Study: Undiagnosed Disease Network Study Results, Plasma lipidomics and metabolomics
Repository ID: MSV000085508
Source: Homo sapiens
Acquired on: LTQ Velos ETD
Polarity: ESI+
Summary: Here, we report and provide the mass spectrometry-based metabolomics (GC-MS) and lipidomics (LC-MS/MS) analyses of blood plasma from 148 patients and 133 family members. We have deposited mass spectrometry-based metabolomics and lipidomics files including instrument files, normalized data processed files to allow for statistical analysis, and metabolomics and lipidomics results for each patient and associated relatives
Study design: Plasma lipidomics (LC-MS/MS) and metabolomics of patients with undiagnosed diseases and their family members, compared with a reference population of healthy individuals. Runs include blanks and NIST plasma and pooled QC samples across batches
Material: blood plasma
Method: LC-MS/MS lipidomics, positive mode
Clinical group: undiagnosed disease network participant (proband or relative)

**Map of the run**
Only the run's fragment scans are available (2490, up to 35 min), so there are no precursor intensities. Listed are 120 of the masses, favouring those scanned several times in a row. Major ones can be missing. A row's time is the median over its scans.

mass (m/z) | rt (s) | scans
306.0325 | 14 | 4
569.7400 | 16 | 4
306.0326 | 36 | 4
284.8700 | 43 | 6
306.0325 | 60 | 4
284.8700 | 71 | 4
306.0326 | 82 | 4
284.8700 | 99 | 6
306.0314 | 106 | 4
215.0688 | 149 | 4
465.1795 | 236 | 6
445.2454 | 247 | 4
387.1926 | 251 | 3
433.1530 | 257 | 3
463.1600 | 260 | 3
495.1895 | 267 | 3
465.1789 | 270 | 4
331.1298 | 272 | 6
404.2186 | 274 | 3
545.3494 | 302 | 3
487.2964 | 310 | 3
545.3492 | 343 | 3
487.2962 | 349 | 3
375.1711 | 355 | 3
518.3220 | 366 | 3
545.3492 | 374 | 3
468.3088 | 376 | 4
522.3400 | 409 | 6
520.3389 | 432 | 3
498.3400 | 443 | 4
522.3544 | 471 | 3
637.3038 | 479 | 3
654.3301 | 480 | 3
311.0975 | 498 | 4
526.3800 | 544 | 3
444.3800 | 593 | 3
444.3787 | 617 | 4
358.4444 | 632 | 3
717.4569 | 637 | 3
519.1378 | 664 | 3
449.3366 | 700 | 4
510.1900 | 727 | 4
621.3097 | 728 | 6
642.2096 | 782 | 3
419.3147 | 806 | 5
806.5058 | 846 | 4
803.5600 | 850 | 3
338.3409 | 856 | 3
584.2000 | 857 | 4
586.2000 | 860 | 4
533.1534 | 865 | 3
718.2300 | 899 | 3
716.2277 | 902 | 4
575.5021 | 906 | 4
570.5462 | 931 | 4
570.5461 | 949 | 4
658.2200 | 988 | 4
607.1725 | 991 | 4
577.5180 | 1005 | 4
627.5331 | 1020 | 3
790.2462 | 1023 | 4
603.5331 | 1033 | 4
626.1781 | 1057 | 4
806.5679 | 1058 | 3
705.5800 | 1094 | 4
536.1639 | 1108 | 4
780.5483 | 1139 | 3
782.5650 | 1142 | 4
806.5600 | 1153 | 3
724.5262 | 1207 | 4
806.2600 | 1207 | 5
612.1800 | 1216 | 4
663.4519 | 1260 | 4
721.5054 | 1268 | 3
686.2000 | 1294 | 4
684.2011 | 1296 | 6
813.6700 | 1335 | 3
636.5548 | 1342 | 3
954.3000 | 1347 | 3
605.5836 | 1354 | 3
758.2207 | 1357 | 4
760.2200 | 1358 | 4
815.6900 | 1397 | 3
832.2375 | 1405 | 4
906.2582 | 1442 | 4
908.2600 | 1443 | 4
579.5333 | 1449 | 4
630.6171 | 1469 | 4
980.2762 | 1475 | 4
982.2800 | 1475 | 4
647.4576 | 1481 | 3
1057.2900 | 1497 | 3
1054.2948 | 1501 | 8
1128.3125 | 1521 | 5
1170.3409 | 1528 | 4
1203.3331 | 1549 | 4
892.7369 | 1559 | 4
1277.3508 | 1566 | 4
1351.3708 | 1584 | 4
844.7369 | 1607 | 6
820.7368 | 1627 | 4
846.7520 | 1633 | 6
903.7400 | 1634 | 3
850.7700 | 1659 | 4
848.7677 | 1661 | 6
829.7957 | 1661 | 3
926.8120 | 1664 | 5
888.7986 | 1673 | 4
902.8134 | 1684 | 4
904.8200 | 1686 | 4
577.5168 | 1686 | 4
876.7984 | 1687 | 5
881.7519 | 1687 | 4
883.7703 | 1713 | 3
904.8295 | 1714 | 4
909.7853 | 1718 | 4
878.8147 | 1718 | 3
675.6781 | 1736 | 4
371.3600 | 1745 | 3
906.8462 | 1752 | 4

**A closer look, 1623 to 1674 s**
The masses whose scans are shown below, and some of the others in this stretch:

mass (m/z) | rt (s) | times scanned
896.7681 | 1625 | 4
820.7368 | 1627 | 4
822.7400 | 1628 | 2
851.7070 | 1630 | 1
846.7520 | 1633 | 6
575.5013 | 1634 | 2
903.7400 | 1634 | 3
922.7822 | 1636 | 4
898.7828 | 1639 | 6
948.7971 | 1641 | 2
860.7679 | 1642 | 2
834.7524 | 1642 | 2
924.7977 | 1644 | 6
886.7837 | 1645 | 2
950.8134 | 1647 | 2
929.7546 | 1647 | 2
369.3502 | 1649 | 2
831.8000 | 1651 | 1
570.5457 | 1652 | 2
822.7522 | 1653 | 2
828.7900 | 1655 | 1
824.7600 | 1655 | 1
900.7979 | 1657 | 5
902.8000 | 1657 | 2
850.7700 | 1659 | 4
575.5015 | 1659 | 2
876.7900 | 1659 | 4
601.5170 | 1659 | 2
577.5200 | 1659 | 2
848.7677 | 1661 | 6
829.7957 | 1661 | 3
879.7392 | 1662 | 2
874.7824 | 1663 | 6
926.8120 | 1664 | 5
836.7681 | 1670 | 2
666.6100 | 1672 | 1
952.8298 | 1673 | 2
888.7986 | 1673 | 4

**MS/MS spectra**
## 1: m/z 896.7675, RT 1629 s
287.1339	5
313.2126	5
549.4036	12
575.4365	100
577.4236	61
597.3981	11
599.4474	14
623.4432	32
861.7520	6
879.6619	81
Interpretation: Ion formula probably C57H102NO6+. Some main peaks are unassigned, so the spectrum may be mixed.

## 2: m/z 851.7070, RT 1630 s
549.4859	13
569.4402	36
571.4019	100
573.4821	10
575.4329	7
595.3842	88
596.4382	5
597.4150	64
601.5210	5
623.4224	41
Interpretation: Ion formula probably C53H96NaO6+. This scan alone may not settle the call.

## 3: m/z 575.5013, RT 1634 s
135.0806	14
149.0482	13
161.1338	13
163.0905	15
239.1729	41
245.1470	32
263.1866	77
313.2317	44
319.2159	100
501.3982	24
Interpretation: Ion formula probably C37H67O4+. This scan alone may not settle the call. Some main peaks are unassigned, so the spectrum may be mixed.

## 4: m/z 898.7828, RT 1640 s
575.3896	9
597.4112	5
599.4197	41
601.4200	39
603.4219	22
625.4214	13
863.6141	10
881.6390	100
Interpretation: Ion formula probably C57H104NO6+. This scan alone may not settle the call. Some main peaks are unassigned, so the spectrum may be mixed.

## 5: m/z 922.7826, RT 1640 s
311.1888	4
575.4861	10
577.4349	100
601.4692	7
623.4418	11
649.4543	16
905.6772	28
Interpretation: Ion formula probably C59H104NO6+. (p = 0.73).
Peaks: 577.4349 C34H59NO6+•

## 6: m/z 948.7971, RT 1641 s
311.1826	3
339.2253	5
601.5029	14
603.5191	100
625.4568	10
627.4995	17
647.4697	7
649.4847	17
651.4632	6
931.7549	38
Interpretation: Ion formula C61H106NO6+; adduct and structure open. (p = 0.96). Likely class: Glycerolipids. This scan alone may not settle the call.
Peaks: 603.5191 C38H69NO4+•; 627.4995 C40H67O5+; 649.4847 C42H65O5+; 651.4632 C41H63O6+

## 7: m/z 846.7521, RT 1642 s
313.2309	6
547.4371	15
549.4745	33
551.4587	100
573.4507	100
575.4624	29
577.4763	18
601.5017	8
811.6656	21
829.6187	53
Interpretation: Ion formula C53H100NO6+; adduct and structure open. This scan alone may not settle the call. Some main peaks are unassigned, so the spectrum may be mixed.

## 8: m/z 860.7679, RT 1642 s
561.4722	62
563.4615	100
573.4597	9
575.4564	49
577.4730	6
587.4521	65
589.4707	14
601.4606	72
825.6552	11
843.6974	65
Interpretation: Ion formula probably C54H102NO6+.

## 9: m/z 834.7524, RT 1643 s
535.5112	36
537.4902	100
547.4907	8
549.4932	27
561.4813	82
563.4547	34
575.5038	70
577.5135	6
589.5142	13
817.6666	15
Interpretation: Ion formula probably C52H100NO6+. This scan alone may not settle the call.

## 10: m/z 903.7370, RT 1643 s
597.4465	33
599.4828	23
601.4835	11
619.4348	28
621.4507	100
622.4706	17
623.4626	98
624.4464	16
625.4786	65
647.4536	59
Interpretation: Likely formula C57H100O6 ([M+Na]+, ion C57H100NaO6+). (p = 0.84). Likely class: Glycerolipids. This scan alone may not settle the call.
Peaks: 597.4465 C36H62NaO5+; 601.4835 C38H65O5+; 619.4348 C38H60NaO5+; 621.4507 C38H62NaO5+; 623.4626 C38H64NaO5+; 625.4786 C38H66NaO5+

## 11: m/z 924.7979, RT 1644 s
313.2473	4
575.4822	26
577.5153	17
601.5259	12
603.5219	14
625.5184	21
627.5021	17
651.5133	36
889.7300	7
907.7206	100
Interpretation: Ion formula C59H106NO6+; adduct and structure open. Some main peaks are unassigned, so the spectrum may be mixed.

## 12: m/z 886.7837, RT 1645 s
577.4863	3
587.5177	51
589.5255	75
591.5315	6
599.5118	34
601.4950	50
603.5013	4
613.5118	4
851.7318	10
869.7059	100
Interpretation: Ion formula C56H104NO6+; adduct and structure open.

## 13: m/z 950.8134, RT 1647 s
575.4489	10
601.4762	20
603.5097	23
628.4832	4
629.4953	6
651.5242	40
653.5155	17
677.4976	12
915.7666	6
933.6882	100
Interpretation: Ion formula probably C61H108NO6+. Some main peaks are unassigned, so the spectrum may be mixed.

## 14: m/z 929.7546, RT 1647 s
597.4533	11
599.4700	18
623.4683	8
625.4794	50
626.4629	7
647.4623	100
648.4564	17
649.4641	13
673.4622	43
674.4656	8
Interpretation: Ion formula probably C59H102NaO6+.
Peaks: 597.4533 C38H61O5+; 623.4683 C40H63O5+; 647.4623 C40H64NaO5+

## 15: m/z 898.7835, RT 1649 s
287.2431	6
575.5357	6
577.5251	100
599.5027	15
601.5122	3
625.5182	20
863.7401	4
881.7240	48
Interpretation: Ion formula C57H104NO6+; adduct and structure open.

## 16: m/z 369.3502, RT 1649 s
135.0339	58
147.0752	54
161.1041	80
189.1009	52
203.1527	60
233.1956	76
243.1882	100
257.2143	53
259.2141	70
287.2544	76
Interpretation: Ion formula C27H45+; adduct and structure open. This scan alone may not settle the call. Some main peaks are unassigned, so the spectrum may be mixed.

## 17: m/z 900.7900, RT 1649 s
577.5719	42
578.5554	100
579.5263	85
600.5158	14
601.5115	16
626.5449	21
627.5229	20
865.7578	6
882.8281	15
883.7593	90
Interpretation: Ion formula C57H104NO6+; adduct and structure open. What was isolated is the M+2 isotope of that ion.

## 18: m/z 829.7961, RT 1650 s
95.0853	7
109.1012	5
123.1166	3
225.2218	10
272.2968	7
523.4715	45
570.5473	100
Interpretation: By mass alone: 109.1012 C8H13+, 95.0853 C7H11+. Formula: undetermined. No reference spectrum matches.

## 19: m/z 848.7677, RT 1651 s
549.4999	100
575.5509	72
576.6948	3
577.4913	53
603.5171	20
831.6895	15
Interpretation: Ion formula probably C53H102NO6+.

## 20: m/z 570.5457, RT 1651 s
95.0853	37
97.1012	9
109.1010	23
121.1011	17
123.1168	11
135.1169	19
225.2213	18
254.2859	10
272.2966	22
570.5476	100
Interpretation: Ion formula probably C35H72NO4+. This scan alone may not settle the call. (p = 0.65).
Peaks: 95.0853 C7H11+; 97.1012 C7H13+; 109.1010 C8H13+; 121.1011 C9H13+; 123.1168 C9H15+; 135.1169 C10H15+; 225.2213 C15H29O+; 570.5476 C35H72NO4+ precursor

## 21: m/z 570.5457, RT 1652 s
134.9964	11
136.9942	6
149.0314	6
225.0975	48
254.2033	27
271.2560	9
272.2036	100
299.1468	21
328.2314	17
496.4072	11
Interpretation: Ion formula probably C35H72NO4+. This scan alone may not settle the call.

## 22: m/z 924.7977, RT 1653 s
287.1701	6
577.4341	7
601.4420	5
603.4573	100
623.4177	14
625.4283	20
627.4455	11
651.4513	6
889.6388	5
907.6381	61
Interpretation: Ion formula C59H106NO6+; adduct and structure open. This scan alone may not settle the call.

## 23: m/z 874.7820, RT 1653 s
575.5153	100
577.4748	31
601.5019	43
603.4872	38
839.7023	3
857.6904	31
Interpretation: Ion formula C55H104NO6+; adduct and structure open. This scan alone may not settle the call.

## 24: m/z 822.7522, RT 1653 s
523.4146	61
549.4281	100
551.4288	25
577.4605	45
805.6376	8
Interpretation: Ion formula probably C51H100NO6+. This scan alone may not settle the call. Some main peaks are unassigned, so the spectrum may be mixed.

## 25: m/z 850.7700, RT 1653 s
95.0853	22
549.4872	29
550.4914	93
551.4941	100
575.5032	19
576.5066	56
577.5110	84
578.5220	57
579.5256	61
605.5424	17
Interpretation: Ion formula probably C53H102NO6+. What was isolated is the M+2 isotope of that ion.

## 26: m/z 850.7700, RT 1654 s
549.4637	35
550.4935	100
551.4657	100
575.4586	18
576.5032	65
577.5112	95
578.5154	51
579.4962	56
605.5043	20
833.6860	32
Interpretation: Ion formula probably C53H102NO6+. What was isolated is the M+2 isotope of that ion. (p = 0.71)

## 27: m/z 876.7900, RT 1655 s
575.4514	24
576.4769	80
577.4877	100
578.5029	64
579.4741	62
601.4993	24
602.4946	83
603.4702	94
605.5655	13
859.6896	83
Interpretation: Ion formula probably C55H104NO6+. What was isolated is the M+2 isotope of that ion.

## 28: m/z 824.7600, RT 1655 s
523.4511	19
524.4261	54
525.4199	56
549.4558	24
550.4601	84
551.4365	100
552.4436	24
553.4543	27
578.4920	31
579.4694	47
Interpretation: Ion formula probably C51H100NO6+. What was isolated is the M+2 isotope of that ion.

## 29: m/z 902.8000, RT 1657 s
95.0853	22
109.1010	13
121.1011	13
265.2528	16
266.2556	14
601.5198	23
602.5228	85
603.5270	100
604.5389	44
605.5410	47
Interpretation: By mass alone: 121.1011 C9H13+, 109.1010 C8H13+, 95.0853 C7H11+. Formula: undetermined. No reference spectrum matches.

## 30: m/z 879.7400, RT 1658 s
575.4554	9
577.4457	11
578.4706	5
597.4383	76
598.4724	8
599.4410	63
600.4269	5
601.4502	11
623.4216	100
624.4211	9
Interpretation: Ion formula probably C57H99O6+. This scan alone may not settle the call. Some main peaks are unassigned, so the spectrum may be mixed.

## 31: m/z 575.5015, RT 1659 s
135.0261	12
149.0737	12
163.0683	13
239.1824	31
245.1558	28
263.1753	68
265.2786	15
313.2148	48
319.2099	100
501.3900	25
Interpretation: Ion formula C37H67O4+; adduct and structure open. This scan alone may not settle the call. Some main peaks are unassigned, so the spectrum may be mixed.

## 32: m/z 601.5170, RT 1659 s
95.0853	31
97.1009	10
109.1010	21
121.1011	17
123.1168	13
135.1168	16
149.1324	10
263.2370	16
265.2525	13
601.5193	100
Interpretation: Ion formula probably C39H69O4+. (p = 0.85).
Peaks: 95.0853 C7H11+; 97.1009 C7H13+; 109.1010 C8H13+; 121.1011 C9H13+; 123.1168 C9H15+; 135.1168 C10H15+; 149.1324 C11H17+; 263.2370 C18H31O+; 265.2525 C18H33O+; 601.5193 C39H69O4+ precursor

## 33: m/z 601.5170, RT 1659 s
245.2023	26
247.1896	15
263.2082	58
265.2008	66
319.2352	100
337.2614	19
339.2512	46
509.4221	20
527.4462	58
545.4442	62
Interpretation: Ion formula probably C39H69O4+. This scan alone may not settle the call. Some main peaks are unassigned, so the spectrum may be mixed.

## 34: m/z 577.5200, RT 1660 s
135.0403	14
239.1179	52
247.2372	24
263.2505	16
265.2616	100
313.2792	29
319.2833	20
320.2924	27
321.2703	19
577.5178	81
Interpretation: Ion formula C37H69O4+; adduct and structure open. This scan alone may not settle the call. Some main peaks are unassigned, so the spectrum may be mixed.

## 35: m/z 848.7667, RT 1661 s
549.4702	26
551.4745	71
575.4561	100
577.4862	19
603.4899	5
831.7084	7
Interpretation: Ion formula probably C53H102NO6+. Some main peaks are unassigned, so the spectrum may be mixed.

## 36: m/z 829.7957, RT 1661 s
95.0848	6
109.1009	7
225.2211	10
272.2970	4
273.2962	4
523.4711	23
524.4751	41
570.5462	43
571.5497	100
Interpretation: By mass alone: 109.1009 C8H13+, 95.0848 C7H11+. Formula: undetermined. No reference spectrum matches.

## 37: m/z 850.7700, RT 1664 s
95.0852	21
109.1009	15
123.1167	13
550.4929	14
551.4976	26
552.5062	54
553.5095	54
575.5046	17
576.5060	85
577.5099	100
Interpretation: Ion formula probably C53H102NO6+. What was isolated is the M+2 isotope of that ion.

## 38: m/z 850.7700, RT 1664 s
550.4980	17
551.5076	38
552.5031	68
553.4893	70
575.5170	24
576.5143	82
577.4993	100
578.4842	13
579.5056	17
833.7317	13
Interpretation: Ion formula probably C53H102NO6+. What was isolated is the M+2 isotope of that ion.

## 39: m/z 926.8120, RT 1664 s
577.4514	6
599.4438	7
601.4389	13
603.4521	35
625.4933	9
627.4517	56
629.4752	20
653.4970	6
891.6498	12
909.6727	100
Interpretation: Ion formula probably C59H108NO6+. This scan alone may not settle the call. Some main peaks are unassigned, so the spectrum may be mixed.

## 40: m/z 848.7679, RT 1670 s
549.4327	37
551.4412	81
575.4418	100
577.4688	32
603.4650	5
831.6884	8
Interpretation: Ion formula C53H102NO6+; adduct and structure open. This scan alone may not settle the call. Some main peaks are unassigned, so the spectrum may be mixed.

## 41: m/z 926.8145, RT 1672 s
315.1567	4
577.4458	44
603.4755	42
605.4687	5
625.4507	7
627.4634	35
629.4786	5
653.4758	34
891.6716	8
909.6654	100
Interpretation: Ion formula C59H108NO6+; adduct and structure open. This scan alone may not settle the call. Some main peaks are unassigned, so the spectrum may be mixed.

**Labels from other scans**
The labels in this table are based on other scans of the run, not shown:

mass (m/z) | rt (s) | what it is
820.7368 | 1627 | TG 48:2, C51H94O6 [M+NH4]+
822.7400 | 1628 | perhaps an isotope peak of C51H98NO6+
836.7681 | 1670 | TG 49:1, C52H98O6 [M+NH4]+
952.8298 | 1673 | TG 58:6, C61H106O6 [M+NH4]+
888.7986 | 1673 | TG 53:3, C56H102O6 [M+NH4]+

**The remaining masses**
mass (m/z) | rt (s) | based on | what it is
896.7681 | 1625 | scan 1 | tentatively C57H102NO6+ (the spectrum may be mixed)
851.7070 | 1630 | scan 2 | tentatively C53H96NaO6+
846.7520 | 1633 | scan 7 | probably C53H100NO6+ (the spectrum may be mixed)
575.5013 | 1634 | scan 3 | tentatively C37H67O4+ (the spectrum may be mixed)
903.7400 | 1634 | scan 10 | probably C57H100O6 [M+Na]+
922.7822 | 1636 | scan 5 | tentatively C59H104NO6+
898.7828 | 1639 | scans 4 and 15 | tentatively C57H104NO6+ (the spectrum may be mixed)
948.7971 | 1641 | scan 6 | probably C61H106NO6+
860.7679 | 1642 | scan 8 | tentatively C54H102NO6+
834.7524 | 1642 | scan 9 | tentatively C52H100NO6+
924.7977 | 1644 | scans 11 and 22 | probably C59H106NO6+ (the spectrum may be mixed)
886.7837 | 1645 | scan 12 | probably C56H104NO6+
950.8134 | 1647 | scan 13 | tentatively C61H108NO6+ (the spectrum may be mixed)
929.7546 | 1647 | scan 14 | tentatively C59H102NaO6+
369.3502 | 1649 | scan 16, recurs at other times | probably C27H45+ (the spectrum may be mixed) (perhaps background, or a peak's tail)
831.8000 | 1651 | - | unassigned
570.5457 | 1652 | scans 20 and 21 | tentatively C35H72NO4+
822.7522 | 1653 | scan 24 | tentatively C51H100NO6+ (the spectrum may be mixed)
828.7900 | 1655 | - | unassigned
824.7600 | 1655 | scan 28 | perhaps an isotope peak of C51H100NO6+
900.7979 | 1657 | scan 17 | perhaps an isotope peak of C57H104NO6+
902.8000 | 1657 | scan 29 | unassigned
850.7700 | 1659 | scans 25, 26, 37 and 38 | perhaps an isotope peak of C53H102NO6+
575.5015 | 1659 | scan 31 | probably C37H67O4+ (the spectrum may be mixed)
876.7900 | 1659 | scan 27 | perhaps an isotope peak of C55H104NO6+
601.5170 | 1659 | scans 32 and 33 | tentatively C39H69O4+
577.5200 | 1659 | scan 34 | probably C37H69O4+ (the spectrum may be mixed)
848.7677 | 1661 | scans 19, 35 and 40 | tentatively C53H102NO6+
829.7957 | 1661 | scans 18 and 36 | unassigned
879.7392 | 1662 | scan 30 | tentatively C57H99O6+ (the spectrum may be mixed)
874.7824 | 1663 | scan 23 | probably C55H104NO6+
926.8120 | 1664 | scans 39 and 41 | tentatively C59H108NO6+ (the spectrum may be mixed)
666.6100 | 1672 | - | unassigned